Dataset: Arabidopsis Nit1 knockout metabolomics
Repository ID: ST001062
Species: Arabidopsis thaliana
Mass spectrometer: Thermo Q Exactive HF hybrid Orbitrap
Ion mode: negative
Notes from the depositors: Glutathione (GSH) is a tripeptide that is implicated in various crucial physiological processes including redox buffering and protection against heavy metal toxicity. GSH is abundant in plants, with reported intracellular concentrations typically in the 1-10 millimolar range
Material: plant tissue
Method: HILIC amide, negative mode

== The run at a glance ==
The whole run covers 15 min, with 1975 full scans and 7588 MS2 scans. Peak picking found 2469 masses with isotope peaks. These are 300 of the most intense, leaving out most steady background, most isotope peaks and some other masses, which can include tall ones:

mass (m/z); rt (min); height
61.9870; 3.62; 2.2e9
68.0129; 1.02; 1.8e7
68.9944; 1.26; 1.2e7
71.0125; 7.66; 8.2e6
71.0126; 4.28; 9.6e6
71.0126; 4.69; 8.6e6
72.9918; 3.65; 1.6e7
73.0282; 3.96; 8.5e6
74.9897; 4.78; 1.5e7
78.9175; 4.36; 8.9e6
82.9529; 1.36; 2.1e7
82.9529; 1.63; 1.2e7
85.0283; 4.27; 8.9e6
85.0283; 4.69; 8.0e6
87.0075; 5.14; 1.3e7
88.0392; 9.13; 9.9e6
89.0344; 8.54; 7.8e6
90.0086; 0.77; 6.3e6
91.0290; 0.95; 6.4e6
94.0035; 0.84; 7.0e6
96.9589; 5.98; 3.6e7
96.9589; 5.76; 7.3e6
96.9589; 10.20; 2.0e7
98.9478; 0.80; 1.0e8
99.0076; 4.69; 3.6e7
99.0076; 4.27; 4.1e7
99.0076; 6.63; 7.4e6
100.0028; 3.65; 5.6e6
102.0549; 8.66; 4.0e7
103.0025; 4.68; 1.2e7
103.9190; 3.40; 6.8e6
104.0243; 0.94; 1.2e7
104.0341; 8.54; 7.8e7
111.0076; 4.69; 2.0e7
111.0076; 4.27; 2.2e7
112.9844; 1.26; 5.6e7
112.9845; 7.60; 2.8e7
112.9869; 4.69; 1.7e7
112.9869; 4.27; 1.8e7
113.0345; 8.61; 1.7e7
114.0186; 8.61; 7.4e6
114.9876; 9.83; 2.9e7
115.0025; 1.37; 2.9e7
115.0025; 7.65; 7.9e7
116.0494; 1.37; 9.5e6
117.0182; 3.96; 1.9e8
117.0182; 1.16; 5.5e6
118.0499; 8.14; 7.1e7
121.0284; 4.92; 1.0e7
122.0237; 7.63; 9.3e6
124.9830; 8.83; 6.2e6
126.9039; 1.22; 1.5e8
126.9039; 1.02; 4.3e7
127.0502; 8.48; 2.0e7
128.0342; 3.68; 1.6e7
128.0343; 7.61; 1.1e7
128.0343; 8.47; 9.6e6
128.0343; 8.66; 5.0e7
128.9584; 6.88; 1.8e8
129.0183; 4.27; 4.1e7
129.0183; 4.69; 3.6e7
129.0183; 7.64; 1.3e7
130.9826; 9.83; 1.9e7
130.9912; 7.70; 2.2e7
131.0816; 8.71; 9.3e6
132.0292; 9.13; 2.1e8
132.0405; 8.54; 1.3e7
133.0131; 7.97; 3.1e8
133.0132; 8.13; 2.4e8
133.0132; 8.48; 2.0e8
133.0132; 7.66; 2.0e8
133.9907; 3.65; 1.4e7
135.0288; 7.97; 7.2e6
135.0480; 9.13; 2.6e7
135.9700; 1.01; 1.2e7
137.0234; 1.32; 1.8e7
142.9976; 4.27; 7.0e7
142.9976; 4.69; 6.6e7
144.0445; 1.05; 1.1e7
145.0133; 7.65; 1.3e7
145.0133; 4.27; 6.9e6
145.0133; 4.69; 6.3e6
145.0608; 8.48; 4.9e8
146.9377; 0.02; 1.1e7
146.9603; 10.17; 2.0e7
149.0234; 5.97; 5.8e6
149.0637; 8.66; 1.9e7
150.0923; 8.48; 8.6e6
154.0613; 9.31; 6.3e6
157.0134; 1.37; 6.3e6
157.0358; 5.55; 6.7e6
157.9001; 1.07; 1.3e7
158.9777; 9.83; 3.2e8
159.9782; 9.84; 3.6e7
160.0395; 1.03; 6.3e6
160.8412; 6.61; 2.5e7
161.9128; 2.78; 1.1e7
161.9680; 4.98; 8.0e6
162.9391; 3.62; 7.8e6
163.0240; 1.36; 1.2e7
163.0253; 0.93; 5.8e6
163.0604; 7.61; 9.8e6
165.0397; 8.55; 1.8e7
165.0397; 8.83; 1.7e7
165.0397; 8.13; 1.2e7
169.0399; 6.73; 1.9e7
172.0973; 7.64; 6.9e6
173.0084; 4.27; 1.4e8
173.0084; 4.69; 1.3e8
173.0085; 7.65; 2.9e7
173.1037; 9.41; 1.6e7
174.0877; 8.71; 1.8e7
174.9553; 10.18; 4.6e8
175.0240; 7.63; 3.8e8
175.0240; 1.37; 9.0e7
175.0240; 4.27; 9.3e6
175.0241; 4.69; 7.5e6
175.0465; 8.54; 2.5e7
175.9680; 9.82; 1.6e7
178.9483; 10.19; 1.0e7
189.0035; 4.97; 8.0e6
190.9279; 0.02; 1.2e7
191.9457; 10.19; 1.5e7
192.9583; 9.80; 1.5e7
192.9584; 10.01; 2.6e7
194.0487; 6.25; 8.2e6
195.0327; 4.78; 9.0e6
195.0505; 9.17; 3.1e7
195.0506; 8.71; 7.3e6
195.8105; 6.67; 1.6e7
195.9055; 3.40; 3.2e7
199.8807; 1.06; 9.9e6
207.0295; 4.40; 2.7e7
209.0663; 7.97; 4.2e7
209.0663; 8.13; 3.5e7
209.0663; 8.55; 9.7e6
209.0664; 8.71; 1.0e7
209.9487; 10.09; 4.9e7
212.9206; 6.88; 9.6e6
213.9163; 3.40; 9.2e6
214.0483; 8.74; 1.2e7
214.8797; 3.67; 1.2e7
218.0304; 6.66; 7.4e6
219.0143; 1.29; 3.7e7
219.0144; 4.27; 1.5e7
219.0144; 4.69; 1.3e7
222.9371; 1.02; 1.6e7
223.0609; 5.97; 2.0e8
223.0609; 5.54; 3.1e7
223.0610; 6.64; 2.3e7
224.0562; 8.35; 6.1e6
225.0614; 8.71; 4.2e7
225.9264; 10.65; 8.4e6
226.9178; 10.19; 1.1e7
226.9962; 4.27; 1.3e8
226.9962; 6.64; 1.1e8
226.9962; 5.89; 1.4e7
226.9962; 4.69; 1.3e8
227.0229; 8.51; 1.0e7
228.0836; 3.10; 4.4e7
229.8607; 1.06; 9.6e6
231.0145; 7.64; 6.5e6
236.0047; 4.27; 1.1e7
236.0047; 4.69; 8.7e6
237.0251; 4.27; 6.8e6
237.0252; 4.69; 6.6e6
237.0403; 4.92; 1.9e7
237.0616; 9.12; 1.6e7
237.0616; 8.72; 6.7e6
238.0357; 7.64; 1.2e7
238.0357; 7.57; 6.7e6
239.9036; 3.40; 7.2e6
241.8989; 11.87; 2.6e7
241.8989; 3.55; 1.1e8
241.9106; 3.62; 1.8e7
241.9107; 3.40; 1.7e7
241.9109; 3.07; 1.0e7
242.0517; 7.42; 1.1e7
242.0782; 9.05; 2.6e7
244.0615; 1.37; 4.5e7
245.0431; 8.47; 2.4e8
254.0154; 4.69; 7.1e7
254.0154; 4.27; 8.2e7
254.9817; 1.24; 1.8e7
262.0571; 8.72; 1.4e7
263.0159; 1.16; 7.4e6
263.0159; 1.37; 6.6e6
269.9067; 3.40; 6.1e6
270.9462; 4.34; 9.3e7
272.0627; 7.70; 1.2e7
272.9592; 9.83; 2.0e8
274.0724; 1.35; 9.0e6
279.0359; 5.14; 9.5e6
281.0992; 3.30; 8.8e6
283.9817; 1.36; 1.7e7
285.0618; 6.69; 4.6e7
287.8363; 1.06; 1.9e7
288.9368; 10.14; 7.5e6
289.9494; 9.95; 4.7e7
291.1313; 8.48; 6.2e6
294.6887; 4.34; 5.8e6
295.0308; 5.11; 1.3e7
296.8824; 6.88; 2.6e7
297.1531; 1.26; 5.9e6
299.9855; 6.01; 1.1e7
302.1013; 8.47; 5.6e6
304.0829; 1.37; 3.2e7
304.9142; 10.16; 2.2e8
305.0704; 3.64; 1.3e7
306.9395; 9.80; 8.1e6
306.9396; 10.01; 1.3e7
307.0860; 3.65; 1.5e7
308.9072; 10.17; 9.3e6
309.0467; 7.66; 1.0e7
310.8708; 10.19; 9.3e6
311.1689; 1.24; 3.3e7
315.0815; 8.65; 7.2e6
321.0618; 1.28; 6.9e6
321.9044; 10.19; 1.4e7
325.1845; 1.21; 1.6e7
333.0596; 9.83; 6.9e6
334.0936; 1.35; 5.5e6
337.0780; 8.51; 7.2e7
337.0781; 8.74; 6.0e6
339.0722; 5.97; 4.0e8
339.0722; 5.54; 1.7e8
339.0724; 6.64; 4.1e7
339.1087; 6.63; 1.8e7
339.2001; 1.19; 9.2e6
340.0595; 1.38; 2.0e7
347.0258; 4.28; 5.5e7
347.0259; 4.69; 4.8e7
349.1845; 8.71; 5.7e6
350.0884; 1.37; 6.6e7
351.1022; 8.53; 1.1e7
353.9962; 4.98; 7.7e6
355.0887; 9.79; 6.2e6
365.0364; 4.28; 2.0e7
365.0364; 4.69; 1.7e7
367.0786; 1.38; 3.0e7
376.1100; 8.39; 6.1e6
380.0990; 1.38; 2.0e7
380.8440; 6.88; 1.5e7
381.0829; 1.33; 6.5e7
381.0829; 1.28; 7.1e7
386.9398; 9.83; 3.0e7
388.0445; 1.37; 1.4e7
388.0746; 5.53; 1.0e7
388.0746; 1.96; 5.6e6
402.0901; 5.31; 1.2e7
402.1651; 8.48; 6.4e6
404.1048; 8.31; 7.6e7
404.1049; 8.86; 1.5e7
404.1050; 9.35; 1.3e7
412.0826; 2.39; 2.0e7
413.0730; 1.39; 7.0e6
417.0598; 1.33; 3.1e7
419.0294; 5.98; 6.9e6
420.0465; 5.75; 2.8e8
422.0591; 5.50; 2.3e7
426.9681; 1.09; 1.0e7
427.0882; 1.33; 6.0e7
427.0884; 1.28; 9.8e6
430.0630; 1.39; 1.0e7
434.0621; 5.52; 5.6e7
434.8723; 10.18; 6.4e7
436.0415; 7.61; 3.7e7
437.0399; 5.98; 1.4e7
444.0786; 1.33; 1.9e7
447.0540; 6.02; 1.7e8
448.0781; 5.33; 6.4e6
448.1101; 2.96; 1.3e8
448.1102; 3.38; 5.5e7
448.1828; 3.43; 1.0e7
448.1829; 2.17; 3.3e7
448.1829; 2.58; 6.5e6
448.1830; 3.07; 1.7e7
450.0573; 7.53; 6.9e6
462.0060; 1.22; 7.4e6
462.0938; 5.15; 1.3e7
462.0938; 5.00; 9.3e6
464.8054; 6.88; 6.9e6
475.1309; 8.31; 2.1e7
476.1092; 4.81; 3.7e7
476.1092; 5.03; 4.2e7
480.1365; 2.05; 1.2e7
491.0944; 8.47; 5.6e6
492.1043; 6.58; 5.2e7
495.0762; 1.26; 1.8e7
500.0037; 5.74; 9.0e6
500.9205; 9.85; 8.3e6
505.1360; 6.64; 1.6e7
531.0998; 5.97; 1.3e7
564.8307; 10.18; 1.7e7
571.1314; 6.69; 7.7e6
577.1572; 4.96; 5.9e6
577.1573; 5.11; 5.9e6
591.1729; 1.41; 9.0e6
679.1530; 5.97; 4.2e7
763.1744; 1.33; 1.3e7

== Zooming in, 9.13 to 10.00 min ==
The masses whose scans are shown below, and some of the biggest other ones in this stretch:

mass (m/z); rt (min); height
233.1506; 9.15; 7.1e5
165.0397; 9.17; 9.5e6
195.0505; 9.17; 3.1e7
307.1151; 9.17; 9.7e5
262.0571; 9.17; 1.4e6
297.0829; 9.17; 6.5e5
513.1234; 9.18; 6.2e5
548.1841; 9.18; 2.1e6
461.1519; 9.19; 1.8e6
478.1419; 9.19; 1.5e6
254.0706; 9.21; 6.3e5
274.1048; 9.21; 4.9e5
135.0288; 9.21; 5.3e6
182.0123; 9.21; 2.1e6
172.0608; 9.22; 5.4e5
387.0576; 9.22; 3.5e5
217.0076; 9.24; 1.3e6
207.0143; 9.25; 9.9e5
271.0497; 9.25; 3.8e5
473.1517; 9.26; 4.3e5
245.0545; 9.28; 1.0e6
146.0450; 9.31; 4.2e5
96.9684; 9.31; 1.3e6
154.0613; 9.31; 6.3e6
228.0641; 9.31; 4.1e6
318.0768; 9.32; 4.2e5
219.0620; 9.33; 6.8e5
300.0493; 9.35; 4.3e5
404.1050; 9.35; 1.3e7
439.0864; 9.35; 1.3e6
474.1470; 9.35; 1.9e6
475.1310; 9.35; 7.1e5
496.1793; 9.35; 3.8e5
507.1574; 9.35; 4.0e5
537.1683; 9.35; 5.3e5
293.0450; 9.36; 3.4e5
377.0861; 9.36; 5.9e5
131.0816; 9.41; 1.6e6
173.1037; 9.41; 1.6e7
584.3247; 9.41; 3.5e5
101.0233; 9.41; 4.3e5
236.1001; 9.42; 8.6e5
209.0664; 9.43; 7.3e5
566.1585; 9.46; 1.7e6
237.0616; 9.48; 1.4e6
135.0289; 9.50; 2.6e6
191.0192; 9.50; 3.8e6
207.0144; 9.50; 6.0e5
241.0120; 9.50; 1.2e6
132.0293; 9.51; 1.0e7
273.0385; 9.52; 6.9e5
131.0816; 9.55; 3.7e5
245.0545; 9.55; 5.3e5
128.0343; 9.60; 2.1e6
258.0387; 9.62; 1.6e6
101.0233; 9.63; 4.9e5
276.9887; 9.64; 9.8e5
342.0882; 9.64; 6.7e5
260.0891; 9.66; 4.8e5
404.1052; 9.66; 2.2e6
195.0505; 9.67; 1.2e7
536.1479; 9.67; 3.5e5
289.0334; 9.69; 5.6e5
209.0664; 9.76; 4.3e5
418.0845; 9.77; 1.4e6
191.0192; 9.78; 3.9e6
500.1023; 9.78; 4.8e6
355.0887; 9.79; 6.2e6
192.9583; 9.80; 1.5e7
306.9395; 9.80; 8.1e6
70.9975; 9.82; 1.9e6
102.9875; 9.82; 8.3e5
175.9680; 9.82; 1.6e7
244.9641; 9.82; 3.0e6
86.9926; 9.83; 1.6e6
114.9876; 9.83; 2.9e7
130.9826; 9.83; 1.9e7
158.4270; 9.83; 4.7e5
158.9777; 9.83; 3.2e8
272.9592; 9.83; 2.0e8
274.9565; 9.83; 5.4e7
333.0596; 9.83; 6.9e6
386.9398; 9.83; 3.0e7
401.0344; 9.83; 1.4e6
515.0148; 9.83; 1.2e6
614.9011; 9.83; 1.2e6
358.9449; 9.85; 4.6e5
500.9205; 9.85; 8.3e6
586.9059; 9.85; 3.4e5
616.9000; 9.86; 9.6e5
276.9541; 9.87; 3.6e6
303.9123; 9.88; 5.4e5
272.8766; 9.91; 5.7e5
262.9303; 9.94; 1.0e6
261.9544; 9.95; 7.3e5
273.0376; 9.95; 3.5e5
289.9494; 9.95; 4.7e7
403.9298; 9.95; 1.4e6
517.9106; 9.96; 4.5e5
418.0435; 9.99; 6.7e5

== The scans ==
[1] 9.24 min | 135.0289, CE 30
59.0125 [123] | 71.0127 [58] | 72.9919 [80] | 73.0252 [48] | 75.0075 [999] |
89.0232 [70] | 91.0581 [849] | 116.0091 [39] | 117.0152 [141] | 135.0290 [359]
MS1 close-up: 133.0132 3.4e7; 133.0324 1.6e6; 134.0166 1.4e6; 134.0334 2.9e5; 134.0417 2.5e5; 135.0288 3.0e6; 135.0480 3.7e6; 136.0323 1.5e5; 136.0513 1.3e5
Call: [M-H]- of Threonic acid (C4H8O5); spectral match. O=C(O)C(O)C(O)CO Isomers are not excluded. Belongs to Organic oxygen compounds / Organooxygen compounds.
Peaks: 59.0125 C2H3O2- acetate or sugar cross-ring ion | 71.0127 C3H3O2- | 72.9919 C2HO3- | 75.0075 C2H3O3- | 89.0232 C3H5O3- | 135.0290 C4H7O5- precursor

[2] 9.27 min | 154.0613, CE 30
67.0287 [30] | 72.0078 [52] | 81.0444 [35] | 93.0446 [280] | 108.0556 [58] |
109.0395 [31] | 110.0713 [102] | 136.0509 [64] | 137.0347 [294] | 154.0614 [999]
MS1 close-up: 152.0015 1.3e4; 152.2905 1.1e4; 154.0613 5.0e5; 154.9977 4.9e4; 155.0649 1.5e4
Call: histidine, C6H9N3O2, [M-H]-, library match (level 2). SMILES NC(Cc1c[nH]cn1)C(=O)O.
Peaks: 67.0287 C3H3N2- | 72.0078 C2H2NO2- | 81.0444 C4H5N2- | 93.0446 C5H5N2- | 108.0556 C5H6N3- | 109.0395 C5H5N2O- | 110.0713 C5H8N3- | 136.0509 C6H6N3O- | 137.0347 C6H5N2O2- | 154.0614 C6H8N3O2- precursor

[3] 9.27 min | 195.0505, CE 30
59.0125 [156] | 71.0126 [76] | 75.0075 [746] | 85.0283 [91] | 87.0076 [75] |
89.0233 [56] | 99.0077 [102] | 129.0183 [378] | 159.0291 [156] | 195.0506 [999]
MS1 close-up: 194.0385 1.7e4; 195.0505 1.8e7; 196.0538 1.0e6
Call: [M-H]- of C6H12O7. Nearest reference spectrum Gluconic acid, OCC(O)C(O)C(O)C(O)C(=O)O; the fit is partial, so an isomer is as likely.
Peaks: 59.0125 C2H3O2- | 71.0126 C3H3O2- | 75.0075 C2H3O3- | 85.0283 C4H5O2- | 87.0076 C3H3O3- | 89.0233 C3H5O3- | 99.0077 C4H3O3- | 129.0183 C5H5O4- | 159.0291 C6H7O5- | 195.0506 C6H11O7- precursor

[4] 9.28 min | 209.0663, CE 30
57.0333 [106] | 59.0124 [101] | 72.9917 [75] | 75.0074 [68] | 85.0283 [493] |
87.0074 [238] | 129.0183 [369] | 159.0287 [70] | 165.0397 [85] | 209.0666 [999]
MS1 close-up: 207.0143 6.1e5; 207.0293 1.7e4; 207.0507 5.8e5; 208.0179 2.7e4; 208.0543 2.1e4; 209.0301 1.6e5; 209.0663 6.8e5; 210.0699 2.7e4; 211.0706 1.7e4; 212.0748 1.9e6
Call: Ion formula C7H13O7-; adduct and structure open. Confidence 1.00.
Peaks: 57.0333 C3H5O- | 59.0124 C2H3O2- | 72.9917 C2HO3- | 75.0074 C2H3O3- | 85.0283 C4H5O2- | 87.0074 C3H3O3- | 129.0183 C5H5O4- | 159.0287 C6H7O5- | 165.0397 C5H9O6- | 209.0666 C7H13O7- precursor

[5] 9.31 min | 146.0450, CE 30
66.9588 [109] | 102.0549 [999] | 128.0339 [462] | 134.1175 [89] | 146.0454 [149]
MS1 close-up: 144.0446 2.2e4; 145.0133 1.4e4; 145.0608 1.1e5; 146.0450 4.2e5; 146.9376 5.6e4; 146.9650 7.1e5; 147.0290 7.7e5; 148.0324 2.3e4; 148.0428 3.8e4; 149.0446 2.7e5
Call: Ion C5H8NO4-, likely [M-H]- of C5H9NO4; structure open. Confidence 0.90.
Possible structures for C5H9NO4 [M-H]- (probability): glutamic acid, NC(CCC(=O)O)C(=O)O (7%) | threo-beta-Methylaspartic acid, CC(C(=O)O)C(N)C(=O)O (3%) | other (90%)
Peaks: 102.0549 C4H8NO2- | 128.0339 C5H6NO3- | 146.0454 C5H8NO4- precursor

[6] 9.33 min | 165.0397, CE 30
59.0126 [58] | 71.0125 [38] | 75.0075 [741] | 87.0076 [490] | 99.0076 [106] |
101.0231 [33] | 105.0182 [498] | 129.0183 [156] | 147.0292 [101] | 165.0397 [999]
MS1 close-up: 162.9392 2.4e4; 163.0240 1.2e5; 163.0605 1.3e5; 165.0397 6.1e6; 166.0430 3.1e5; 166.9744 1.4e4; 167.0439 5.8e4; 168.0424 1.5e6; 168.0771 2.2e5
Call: Ion formula C5H9O6-; adduct and structure open. Confidence 1.00.
Peaks: 59.0126 C2H3O2- | 71.0125 C3H3O2- | 75.0075 C2H3O3- | 87.0076 C3H3O3- | 99.0076 C4H3O3- | 101.0231 C4H5O3- | 105.0182 C3H5O4- | 129.0183 C5H5O4- | 147.0292 C5H7O5- | 165.0397 C5H9O6- precursor

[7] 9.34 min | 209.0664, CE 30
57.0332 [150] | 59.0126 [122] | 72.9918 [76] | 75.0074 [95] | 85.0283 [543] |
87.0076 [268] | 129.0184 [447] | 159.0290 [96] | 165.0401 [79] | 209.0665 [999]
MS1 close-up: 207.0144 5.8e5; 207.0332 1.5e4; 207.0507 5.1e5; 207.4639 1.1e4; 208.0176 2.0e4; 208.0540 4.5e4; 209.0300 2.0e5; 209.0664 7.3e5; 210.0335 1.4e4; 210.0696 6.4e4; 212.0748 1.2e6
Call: Ion formula C7H13O7-; adduct and structure open. Confidence 1.00.
Peaks: 57.0332 C3H5O- | 59.0126 C2H3O2- | 72.9918 C2HO3- | 75.0074 C2H3O3- | 85.0283 C4H5O2- | 87.0076 C3H3O3- | 129.0184 C5H5O4- | 159.0290 C6H7O5- | 165.0401 C5H9O6- | 209.0665 C7H13O7- precursor

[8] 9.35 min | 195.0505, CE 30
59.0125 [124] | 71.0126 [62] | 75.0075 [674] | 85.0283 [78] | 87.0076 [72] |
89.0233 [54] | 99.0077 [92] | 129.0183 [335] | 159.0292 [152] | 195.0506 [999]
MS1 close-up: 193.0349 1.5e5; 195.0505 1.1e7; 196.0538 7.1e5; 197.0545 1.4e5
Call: Tentative: Gluconic acid (C6H12O7, [M-H]-), OC(C(O)CO)C(O)C(O)C(=O)O, or a close isomer. Stereochemistry is not determined.
Peaks: 59.0125 C2H3O2- | 71.0126 C3H3O2- | 75.0075 C2H3O3- | 85.0283 C4H5O2- | 87.0076 C3H3O3- | 89.0233 C3H5O3- | 99.0077 C4H3O3- | 129.0183 C5H5O4- | 159.0292 C6H7O5- | 195.0506 C6H11O7- precursor

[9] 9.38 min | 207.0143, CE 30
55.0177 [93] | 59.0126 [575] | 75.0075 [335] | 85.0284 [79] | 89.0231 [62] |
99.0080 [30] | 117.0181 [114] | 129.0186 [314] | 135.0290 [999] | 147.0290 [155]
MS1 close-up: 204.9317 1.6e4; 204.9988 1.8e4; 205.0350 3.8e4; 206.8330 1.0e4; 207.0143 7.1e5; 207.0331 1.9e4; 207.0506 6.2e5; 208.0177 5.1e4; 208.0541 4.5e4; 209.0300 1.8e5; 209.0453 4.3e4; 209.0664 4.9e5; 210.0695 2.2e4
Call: Ion C6H7O8-, likely [M-H]- of C6H8O8; structure open. Confidence 0.85.
Possible structures for C6H8O8 [M-H]- (probability): 3,4-dihydroxy-2-oxalooxybutanoic acid, O=C(O)C(=O)OC(C(=O)O)C(O)CO (29%) | other (71%)
Peaks: 55.0177 C3H3O- | 59.0126 C2H3O2- | 75.0075 C2H3O3- | 85.0284 C4H5O2- | 89.0231 C3H5O3- | 117.0181 C4H5O4- | 129.0186 C5H5O4- | 135.0290 C4H7O5-

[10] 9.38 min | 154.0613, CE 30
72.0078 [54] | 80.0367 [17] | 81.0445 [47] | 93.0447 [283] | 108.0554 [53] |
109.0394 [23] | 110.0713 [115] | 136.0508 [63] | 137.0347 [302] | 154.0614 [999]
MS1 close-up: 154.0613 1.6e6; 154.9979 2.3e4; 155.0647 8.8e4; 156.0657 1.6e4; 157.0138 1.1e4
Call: Neutral formula C6H9N3O2 ([M-H]-); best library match histidine, SMILES NC(Cc1c[nH]cn1)C(=O)O. Compound class: Organic acids and derivatives / Carboxylic acids and derivatives.
Peaks: 72.0078 C2H2NO2- | 81.0445 C4H5N2- | 93.0447 C5H5N2- | 108.0554 C5H6N3- | 109.0394 C5H5N2O- | 110.0713 C5H8N3- | 136.0508 C6H6N3O- | 137.0347 C6H5N2O2- | 154.0614 C6H8N3O2- precursor

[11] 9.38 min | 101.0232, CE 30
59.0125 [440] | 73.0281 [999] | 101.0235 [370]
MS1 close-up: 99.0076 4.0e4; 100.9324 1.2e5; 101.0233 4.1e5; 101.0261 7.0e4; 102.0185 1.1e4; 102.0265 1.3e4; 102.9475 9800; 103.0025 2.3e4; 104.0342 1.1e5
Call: Ion formula C4H5O3-; adduct and structure open. Confidence 0.91.
Peaks: 59.0125 C2H3O2- | 73.0281 C3H5O2- | 101.0235 C4H5O3- precursor

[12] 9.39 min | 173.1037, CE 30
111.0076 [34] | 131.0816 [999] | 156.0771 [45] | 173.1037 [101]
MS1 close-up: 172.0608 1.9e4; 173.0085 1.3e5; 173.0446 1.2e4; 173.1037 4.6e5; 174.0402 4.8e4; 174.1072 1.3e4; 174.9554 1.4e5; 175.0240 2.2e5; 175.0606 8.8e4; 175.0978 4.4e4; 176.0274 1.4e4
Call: C6H14N4O2, seen as [M-H]-; assigned to Arginine, NC(N)=NCCCC(N)C(=O)O. Confidence 0.92. Likely class: Carboxylic acids and derivatives.
Possible structures for C6H14N4O2 [M-H]- (probability): Arginine, NC(N)=NCCCC(N)C(=O)O (92%) | other (8%)
Peaks: 131.0816 C5H11N2O2- | 156.0771 C6H10N3O2- | 173.1037 C6H13N4O2- precursor

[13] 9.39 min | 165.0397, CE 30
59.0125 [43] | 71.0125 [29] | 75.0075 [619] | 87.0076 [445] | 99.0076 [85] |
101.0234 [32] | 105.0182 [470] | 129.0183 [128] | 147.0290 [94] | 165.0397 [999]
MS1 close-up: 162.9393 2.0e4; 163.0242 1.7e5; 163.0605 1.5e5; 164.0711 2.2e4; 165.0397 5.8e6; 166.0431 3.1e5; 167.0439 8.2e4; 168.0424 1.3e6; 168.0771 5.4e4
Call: Ion formula C5H9O6-; adduct and structure open. Confidence 1.00. Likely class: Organooxygen compounds.
Peaks: 59.0125 C2H3O2- | 71.0125 C3H3O2- | 75.0075 C2H3O3- | 87.0076 C3H3O3- | 99.0076 C4H3O3- | 101.0234 C4H5O3- | 105.0182 C3H5O4- | 129.0183 C5H5O4- | 147.0290 C5H7O5- | 165.0397 C5H9O6- precursor

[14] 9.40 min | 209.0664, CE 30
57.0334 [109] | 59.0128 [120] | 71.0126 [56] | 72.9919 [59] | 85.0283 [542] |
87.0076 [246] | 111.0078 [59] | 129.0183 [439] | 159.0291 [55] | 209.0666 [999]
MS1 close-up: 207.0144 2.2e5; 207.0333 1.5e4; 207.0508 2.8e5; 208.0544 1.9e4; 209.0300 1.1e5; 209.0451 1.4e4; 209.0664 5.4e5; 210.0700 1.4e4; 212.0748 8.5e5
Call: Ion formula C7H13O7-; adduct and structure open. Confidence 1.00.
Peaks: 57.0334 C3H5O- | 59.0128 C2H3O2- | 71.0126 C3H3O2- | 72.9919 C2HO3- | 85.0283 C4H5O2- | 87.0076 C3H3O3- | 111.0078 C5H3O3- | 129.0183 C5H5O4- | 159.0291 C6H7O5- | 209.0666 C7H13O7- precursor

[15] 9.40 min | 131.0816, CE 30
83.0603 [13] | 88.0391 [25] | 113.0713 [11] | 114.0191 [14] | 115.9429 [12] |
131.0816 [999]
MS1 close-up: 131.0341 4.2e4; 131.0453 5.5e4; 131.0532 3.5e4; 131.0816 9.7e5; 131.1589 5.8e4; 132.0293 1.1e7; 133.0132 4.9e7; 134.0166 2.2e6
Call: Elutes with scan 12, which has this ion among its fragments, so it may be a piece formed before the scan. From this scan alone: Ion C5H11N2O2-, likely [M-H]- of C5H12N2O2; structure open. Confidence 0.84.
Peaks: 83.0603 C4H7N2- | 88.0391 C3H6NO2- | 113.0713 C5H9N2O- | 131.0816 C5H11N2O2- precursor

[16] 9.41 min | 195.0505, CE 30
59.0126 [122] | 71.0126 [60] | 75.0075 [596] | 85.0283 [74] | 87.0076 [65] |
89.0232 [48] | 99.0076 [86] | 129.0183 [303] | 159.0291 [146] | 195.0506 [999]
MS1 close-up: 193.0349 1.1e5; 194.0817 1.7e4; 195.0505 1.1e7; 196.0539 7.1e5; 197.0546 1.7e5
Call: Tentative: Gluconic acid (C6H12O7, [M-H]-), O=C(O)C(O)C(O)C(O)C(O)CO, or a close isomer. Regioisomers cannot be ruled out by MS2.
Peaks: 59.0126 C2H3O2- | 71.0126 C3H3O2- | 75.0075 C2H3O3- | 85.0283 C4H5O2- | 87.0076 C3H3O3- | 89.0232 C3H5O3- | 99.0076 C4H3O3- | 129.0183 C5H5O4- | 159.0291 C6H7O5- | 195.0506 C6H11O7- precursor

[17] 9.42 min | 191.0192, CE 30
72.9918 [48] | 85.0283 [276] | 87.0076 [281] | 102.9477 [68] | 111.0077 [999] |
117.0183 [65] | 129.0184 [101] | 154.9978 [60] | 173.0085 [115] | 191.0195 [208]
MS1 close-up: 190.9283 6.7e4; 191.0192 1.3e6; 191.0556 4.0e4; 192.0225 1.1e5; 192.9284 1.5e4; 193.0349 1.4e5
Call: C6H8O7, seen as [M-H]-. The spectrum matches Citric acid, OC(CC(=O)O)(CC(=O)O)C(=O)O (MSI level 2).
Peaks: 85.0283 C4H5O2- | 87.0076 C3H3O3- | 111.0077 C5H3O3- | 129.0184 C5H5O4- | 173.0085 C6H5O6- | 191.0195 C6H7O7- precursor

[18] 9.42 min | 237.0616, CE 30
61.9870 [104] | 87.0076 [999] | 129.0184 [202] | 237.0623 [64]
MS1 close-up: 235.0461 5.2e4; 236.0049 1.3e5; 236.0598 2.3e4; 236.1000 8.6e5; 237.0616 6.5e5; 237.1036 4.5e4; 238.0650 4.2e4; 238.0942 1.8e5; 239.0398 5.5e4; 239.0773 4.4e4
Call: Ion formula C8H13O8-; adduct and structure open. Confidence 1.00.
Peaks: 87.0076 C3H3O3- | 129.0184 C5H5O4-

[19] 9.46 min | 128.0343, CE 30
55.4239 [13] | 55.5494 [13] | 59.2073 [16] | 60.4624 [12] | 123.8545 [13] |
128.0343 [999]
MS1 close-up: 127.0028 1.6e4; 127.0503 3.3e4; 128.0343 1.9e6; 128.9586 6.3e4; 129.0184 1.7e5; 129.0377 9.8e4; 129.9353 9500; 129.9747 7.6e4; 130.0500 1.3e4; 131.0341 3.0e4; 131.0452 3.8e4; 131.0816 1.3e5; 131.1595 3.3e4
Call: Best ion formula, uncertain: C5H6NO3-. A better scan would help confirm this.

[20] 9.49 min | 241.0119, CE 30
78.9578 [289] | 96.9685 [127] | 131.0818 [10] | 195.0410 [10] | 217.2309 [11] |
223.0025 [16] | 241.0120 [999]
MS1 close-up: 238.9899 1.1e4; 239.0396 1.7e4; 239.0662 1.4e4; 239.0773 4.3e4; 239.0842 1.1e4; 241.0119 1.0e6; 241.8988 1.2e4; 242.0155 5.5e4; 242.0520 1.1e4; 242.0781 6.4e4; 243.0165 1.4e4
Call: Losses from the precursor: C6H10O5 to 78.9578. Candidate ion formulas, none certain: C6H10O8P-, score 0.89. Top candidate: [M-H]- of C6H11O8P. Under C6H10O8P-: assigned product ions: 96.9685 H2O4P-, 78.9578 O3P-.

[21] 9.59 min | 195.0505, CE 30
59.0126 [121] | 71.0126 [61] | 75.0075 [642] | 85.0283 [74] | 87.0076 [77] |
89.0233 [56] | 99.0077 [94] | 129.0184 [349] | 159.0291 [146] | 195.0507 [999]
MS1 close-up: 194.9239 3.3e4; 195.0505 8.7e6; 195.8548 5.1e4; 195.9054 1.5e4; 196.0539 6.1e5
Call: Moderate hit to Gluconic acid, O=C(O)C(O)C(O)C(O)C(O)CO; C6H12O7 as [M-H]-. The formula is firmer than the structure. No standard was run, so an isomer is possible. Compound class: Organic oxygen compounds / Organooxygen compounds.
Peaks: 59.0126 C2H3O2- | 71.0126 C3H3O2- | 75.0075 C2H3O3- | 85.0283 C4H5O2- | 87.0076 C3H3O3- | 89.0233 C3H5O3- | 99.0077 C4H3O3- | 129.0184 C5H5O4- | 159.0291 C6H7O5- | 195.0507 C6H11O7- precursor

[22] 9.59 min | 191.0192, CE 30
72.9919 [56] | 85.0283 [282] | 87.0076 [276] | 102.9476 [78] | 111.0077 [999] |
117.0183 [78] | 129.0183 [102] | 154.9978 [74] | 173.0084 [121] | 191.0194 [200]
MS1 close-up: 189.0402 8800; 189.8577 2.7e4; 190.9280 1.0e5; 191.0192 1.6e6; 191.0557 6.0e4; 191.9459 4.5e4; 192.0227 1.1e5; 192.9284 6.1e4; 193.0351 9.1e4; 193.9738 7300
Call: Level 2: Citric acid | C6H8O7 | [M-H]- | O=C(O)CC(O)(CC(=O)O)C(=O)O Alternative with the same formula: Isocitric acid (O=C(O)CC(C(=O)O)C(O)C(=O)O). Compound class: Organic acids and derivatives > Carboxylic acids and derivatives.
Peaks: 85.0283 C4H5O2- | 87.0076 C3H3O3- | 111.0077 C5H3O3- | 129.0183 C5H5O4- | 173.0084 C6H5O6- | 191.0194 C6H7O7- precursor

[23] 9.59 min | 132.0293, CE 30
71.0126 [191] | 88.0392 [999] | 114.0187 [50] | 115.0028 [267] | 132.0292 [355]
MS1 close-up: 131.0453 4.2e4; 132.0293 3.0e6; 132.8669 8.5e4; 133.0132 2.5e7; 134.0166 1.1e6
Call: Ion formula C4H6NO4-; adduct and structure open. Confidence 0.92. Likely class: Carboxylic acids and derivatives.
Peaks: 71.0126 C3H3O2- | 88.0392 C3H6NO2- | 114.0187 C4H4NO3- | 115.0028 C4H3O4- | 132.0292 C4H6NO4- precursor

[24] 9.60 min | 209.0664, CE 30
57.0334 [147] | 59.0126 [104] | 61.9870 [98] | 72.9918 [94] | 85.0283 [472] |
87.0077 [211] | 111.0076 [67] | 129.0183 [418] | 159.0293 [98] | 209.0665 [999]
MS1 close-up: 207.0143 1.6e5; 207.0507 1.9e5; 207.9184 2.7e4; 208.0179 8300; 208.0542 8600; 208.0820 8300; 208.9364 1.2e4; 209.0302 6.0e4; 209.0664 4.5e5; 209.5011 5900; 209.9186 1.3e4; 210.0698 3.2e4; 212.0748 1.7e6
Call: Ion formula C7H13O7-; adduct and structure open. Confidence 1.00.
Peaks: 57.0334 C3H5O- | 59.0126 C2H3O2- | 72.9918 C2HO3- | 85.0283 C4H5O2- | 87.0077 C3H3O3- | 111.0076 C5H3O3- | 129.0183 C5H5O4- | 159.0293 C6H7O5- | 209.0665 C7H13O7- precursor

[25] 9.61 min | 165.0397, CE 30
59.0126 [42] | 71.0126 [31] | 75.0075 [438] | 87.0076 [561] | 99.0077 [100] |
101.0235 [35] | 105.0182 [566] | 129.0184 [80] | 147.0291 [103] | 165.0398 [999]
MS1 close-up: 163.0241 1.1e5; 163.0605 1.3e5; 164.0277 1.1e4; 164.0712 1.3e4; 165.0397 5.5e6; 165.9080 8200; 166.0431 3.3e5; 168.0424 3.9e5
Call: Ion formula C5H9O6-; adduct and structure open. Confidence 1.00. Likely class: Organooxygen compounds.
Peaks: 59.0126 C2H3O2- | 71.0126 C3H3O2- | 75.0075 C2H3O3- | 87.0076 C3H3O3- | 99.0077 C4H3O3- | 101.0235 C4H5O3- | 105.0182 C3H5O4- | 129.0184 C5H5O4- | 147.0291 C5H7O5- | 165.0398 C5H9O6- precursor

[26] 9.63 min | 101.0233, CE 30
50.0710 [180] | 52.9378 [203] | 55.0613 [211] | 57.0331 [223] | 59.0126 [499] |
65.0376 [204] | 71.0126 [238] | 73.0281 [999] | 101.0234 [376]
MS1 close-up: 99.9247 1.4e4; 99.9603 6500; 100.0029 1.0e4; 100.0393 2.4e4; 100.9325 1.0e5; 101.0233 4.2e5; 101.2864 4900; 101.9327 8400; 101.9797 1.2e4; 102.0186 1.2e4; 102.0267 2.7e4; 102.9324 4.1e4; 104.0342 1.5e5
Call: Ion formula C4H5O3-; adduct and structure open. Confidence 0.91.
Peaks: 57.0331 C3H5O- | 59.0126 C2H3O2- | 71.0126 C3H3O2- | 73.0281 C3H5O2- | 101.0234 C4H5O3- precursor

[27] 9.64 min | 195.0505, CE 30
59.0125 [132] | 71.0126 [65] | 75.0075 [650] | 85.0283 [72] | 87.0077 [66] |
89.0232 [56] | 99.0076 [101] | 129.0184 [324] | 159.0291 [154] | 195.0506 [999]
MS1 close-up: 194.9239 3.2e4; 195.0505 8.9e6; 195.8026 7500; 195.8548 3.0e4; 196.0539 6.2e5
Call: Tentative: Gluconic acid (C6H12O7, [M-H]-), O=C(O)C(O)C(O)C(O)C(O)CO, or a close isomer.
Peaks: 59.0125 C2H3O2- | 71.0126 C3H3O2- | 75.0075 C2H3O3- | 85.0283 C4H5O2- | 87.0077 C3H3O3- | 89.0232 C3H5O3- | 99.0076 C4H3O3- | 129.0184 C5H5O4- | 159.0291 C6H7O5- | 195.0506 C6H11O7- precursor

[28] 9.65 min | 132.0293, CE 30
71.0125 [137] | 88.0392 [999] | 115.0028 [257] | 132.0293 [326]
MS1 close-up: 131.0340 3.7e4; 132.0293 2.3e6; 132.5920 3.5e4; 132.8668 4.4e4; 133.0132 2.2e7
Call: Ion formula C4H6NO4-; adduct and structure open. Confidence 0.92. Likely class: Carboxylic acids and derivatives.
Peaks: 71.0125 C3H3O2- | 88.0392 C3H6NO2- | 115.0028 C4H3O4- | 132.0293 C4H6NO4- precursor

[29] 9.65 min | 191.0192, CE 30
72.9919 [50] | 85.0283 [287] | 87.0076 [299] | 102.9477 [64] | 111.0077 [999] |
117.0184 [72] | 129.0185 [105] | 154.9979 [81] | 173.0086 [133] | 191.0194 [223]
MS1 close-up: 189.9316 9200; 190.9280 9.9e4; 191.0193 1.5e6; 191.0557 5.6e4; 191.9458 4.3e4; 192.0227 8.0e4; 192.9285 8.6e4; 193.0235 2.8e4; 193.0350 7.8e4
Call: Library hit: Citric acid; C6H8O7; [M-H]-; O=C(O)CC(O)(CC(=O)O)C(=O)O. Ambiguous: Isocitric acid (O=C(O)CC(C(=O)O)C(O)C(=O)O) fits too.
Peaks: 85.0283 C4H5O2- | 87.0076 C3H3O3- | 111.0077 C5H3O3- | 129.0185 C5H5O4- | 173.0086 C6H5O6- | 191.0194 C6H7O7- precursor

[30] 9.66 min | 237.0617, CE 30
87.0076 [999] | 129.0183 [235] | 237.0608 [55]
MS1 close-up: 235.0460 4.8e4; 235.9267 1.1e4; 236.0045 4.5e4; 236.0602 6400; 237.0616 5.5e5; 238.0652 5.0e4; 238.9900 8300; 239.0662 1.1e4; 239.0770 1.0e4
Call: Ion formula C8H13O8-; adduct and structure open. Confidence 1.00.
Peaks: 87.0076 C3H3O3- | 129.0183 C5H5O4- | 237.0608 C8H13O8- precursor

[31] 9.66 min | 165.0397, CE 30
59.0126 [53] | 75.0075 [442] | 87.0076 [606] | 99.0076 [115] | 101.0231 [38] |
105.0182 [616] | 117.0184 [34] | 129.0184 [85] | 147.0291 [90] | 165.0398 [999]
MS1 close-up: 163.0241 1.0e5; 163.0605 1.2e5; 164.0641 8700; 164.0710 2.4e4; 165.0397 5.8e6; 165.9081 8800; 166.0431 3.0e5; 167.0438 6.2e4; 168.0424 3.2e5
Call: Ion formula C5H9O6-; adduct and structure open. Confidence 1.00. Likely class: Organooxygen compounds.
Peaks: 59.0126 C2H3O2- | 75.0075 C2H3O3- | 87.0076 C3H3O3- | 99.0076 C4H3O3- | 101.0231 C4H5O3- | 105.0182 C3H5O4- | 117.0184 C4H5O4- | 129.0184 C5H5O4- | 147.0291 C5H7O5- | 165.0398 C5H9O6- precursor

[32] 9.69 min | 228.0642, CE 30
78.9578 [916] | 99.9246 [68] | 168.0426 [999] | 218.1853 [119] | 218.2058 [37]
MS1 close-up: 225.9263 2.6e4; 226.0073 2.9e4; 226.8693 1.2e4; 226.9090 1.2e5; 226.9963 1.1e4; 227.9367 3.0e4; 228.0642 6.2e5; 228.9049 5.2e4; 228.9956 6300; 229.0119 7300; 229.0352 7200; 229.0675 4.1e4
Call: Ion formula C6H15NO6P-; adduct and structure open. Confidence 0.99.
Peaks: 78.9578 O3P- | 168.0426 C4H11NO4P-

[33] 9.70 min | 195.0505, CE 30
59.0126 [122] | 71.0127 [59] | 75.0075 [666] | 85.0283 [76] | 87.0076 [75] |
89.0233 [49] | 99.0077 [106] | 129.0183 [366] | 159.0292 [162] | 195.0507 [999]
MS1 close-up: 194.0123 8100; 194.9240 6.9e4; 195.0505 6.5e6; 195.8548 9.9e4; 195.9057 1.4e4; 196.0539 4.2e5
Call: Level 3: C6H12O7 | [M-H]- | Gluconic acid or isomer | C(O)(CO)C(O)C(O)C(O)C(=O)O. Belongs to Organooxygen compounds.
Peaks: 59.0126 C2H3O2- | 71.0127 C3H3O2- | 75.0075 C2H3O3- | 85.0283 C4H5O2- | 87.0076 C3H3O3- | 89.0233 C3H5O3- | 99.0077 C4H3O3- | 129.0183 C5H5O4- | 159.0292 C6H7O5- | 195.0507 C6H11O7- precursor

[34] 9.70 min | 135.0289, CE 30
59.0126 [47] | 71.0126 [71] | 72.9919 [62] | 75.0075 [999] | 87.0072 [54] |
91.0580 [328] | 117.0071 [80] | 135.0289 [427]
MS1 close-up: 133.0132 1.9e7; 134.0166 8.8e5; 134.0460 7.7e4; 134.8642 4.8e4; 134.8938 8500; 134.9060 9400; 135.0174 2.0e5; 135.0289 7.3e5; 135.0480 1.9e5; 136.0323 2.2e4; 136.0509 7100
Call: Neutral formula C4H8O5 ([M-H]-); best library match Threonic acid, SMILES O=C(O)C(O)C(O)CO. (Organic oxygen compounds / Organooxygen compounds).
Peaks: 59.0126 C2H3O2- acetate or sugar cross-ring ion | 71.0126 C3H3O2- | 72.9919 C2HO3- | 75.0075 C2H3O3- | 87.0072 C3H3O3- | 135.0289 C4H7O5- precursor

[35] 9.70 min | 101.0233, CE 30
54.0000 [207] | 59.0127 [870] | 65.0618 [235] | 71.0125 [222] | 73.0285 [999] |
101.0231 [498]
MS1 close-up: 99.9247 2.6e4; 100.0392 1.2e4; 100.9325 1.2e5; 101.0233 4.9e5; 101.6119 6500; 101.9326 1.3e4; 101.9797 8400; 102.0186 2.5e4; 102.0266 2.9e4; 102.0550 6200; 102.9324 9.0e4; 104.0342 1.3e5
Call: Ion formula C4H5O3-; adduct and structure open. Confidence 0.91.
Peaks: 59.0127 C2H3O2- | 71.0125 C3H3O2- | 73.0285 C3H5O2- | 101.0231 C4H5O3- precursor

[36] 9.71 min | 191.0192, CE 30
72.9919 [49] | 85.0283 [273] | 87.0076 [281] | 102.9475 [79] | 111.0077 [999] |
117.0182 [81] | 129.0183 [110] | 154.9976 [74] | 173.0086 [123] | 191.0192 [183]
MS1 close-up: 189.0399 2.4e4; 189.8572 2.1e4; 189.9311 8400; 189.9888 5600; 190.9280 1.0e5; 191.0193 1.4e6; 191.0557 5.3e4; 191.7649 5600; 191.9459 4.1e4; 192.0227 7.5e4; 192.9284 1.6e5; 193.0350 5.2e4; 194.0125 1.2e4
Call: Putatively Citric acid (C6H8O7, [M-H]-): O=C(O)CC(O)(CC(=O)O)C(=O)O. Compound class: Organic acids and derivatives / Carboxylic acids and derivatives.
Peaks: 85.0283 C4H5O2- | 87.0076 C3H3O3- | 111.0077 C5H3O3- | 129.0183 C5H5O4- | 173.0086 C6H5O6- | 191.0192 C6H7O7- precursor

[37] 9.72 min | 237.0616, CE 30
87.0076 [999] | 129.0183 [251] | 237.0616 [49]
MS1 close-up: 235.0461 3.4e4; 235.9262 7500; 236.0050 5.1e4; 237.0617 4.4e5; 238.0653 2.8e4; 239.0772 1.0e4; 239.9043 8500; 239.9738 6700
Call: Ion formula C8H13O8-; adduct and structure open. Confidence 1.00.
Peaks: 87.0076 C3H3O3- | 129.0183 C5H5O4- | 237.0616 C8H13O8- precursor

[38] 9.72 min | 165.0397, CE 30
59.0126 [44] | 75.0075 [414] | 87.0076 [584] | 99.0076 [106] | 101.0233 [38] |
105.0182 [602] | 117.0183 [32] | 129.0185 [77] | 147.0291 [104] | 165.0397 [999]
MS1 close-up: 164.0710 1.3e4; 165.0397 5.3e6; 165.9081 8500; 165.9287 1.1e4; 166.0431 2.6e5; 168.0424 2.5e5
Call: Ion formula C5H9O6-; adduct and structure open. Confidence 1.00. Likely class: Organooxygen compounds.
Peaks: 59.0126 C2H3O2- | 75.0075 C2H3O3- | 87.0076 C3H3O3- | 99.0076 C4H3O3- | 101.0233 C4H5O3- | 105.0182 C3H5O4- | 117.0183 C4H5O4- | 129.0185 C5H5O4- | 147.0291 C5H7O5- | 165.0397 C5H9O6- precursor

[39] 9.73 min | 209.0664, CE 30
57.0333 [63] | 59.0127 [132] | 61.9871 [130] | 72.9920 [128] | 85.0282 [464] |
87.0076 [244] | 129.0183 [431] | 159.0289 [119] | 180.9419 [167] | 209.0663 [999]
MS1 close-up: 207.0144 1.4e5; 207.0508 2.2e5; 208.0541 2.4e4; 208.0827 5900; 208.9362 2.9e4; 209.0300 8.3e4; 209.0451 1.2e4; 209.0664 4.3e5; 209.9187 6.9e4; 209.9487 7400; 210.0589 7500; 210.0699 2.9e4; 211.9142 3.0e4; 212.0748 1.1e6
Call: Ion formula C7H13O7-; adduct and structure open. Confidence 1.00.
Peaks: 57.0333 C3H5O- | 59.0127 C2H3O2- | 72.9920 C2HO3- | 85.0282 C4H5O2- | 87.0076 C3H3O3- | 129.0183 C5H5O4- | 159.0289 C6H7O5- | 209.0663 C7H13O7- precursor

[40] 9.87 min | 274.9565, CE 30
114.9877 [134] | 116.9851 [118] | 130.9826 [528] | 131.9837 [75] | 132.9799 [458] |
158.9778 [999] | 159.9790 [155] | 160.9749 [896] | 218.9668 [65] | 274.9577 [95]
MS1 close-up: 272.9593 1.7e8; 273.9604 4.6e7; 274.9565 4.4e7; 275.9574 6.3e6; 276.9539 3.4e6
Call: Likely inorganic or metal-containing ion. Confidence 0.80.

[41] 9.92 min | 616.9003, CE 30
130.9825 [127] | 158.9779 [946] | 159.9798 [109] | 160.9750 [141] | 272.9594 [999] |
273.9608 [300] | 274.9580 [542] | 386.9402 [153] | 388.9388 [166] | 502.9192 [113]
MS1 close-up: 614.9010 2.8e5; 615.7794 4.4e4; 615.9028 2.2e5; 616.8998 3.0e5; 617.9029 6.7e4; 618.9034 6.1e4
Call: Likely inorganic or metal-containing ion. Confidence 0.80.

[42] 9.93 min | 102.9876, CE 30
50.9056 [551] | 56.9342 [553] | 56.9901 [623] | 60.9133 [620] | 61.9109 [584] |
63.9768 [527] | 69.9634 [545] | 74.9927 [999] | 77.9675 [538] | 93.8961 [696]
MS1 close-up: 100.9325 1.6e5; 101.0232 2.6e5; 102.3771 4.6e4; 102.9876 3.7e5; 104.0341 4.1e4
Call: Likely inorganic or metal-containing ion. Confidence 0.65.

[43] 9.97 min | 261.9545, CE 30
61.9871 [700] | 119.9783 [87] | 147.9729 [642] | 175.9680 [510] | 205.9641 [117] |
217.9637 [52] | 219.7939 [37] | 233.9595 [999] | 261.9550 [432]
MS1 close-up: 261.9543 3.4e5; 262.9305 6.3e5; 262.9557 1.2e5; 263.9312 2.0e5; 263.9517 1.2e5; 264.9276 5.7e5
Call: Likely inorganic or metal-containing ion. Confidence 0.80.

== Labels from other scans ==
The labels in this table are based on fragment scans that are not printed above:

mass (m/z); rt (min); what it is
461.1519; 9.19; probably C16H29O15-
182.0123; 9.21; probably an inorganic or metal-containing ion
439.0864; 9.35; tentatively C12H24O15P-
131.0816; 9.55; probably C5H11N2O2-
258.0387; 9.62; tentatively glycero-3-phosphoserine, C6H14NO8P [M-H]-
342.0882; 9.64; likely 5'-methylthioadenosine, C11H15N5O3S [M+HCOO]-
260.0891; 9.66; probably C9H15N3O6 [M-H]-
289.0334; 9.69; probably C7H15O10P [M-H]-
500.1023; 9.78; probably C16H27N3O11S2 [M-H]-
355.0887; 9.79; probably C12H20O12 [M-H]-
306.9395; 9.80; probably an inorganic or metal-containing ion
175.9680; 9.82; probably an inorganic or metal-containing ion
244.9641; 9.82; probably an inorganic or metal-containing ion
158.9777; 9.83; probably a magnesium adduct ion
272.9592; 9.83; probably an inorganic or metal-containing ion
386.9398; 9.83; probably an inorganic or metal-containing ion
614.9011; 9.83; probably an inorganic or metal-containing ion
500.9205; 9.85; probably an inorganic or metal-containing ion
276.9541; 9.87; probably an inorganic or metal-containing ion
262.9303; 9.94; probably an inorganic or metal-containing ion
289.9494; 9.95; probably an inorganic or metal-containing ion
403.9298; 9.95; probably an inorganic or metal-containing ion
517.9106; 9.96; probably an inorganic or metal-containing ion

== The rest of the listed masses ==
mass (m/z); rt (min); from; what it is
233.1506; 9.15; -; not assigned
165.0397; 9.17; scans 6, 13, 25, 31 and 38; C5H9O6-
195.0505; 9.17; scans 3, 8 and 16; tentatively Gluconic acid or an isomer, C6H12O7 [M-H]-
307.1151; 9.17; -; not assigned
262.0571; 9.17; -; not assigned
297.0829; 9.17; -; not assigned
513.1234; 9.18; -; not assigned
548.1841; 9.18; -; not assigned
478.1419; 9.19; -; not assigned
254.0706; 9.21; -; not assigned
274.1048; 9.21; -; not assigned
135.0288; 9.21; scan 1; putatively Threonic acid, C4H8O5 [M-H]-
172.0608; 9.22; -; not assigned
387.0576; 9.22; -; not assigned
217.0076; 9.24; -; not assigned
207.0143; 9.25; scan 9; probably C6H8O8 [M-H]-
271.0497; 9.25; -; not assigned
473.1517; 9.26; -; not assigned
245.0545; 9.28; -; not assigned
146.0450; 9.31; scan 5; probably C5H9NO4 [M-H]-
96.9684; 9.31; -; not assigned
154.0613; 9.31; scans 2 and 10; putatively histidine, C6H9N3O2 [M-H]-
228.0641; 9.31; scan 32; C6H15NO6P-
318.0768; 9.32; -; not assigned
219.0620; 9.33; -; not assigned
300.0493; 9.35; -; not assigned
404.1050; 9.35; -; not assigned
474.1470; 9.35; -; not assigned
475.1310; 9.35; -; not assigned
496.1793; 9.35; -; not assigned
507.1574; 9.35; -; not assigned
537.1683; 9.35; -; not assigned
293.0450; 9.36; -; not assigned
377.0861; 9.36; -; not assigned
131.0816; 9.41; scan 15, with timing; C5H11N2O2-, probably an in-source fragment of the molecule that gives 173.1037 (Arginine)
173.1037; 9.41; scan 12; Arginine, C6H14N4O2 [M-H]-
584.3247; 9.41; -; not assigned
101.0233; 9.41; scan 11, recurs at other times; C4H5O3- (perhaps background, or a peak's tail)
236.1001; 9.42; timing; probably [M+NO3]- of the molecule that gives 173.1037 (Arginine)
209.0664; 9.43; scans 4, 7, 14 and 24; C7H13O7-
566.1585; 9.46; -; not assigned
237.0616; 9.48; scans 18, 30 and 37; C8H13O8-
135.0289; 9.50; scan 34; putatively Threonic acid, C4H8O5 [M-H]-
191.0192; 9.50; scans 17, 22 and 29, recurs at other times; putatively Citric acid, C6H8O7 [M-H]- (perhaps background, or a peak's tail)
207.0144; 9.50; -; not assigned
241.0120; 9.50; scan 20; not assigned
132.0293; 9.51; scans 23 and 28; C4H6NO4-
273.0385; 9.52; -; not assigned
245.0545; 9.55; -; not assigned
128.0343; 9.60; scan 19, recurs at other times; tentatively C5H6NO3- (perhaps background, or a peak's tail)
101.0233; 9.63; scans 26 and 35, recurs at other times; C4H5O3- (perhaps background, or a peak's tail)
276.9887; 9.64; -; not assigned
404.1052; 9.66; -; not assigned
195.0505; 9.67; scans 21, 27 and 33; tentatively Gluconic acid or an isomer, C6H12O7 [M-H]-
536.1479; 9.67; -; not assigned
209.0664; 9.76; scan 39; C7H13O7-
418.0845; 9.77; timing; probably [M+NO3]- of the molecule that gives 355.0887 (C12H20O12)
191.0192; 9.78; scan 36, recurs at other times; putatively Citric acid, C6H8O7 [M-H]- (perhaps background, or a peak's tail)
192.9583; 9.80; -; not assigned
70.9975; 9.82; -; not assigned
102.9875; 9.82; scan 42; probably an inorganic or metal-containing ion
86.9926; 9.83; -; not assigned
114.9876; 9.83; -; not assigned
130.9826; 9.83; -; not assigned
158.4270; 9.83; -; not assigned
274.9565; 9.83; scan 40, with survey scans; probably an isotope peak of 272.9592
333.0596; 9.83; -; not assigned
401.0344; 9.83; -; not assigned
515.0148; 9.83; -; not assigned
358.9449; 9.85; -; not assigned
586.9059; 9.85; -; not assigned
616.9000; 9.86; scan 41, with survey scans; probably an isotope peak of 614.9011
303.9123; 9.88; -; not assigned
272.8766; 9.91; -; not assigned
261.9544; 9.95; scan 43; probably an inorganic or metal-containing ion
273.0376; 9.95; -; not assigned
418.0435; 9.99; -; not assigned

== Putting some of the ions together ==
- At 9.41 min, 3 masses probably come from one molecule, Arginine (C6H14N4O2): 173.1037 [M-H]-, 236.1001 [M+NO3]- and 131.0816 fragment.
- At 9.79 min, 2 masses probably come from one molecule, C12H20O12: 355.0887 [M-H]- and 418.0845 [M+NO3]-.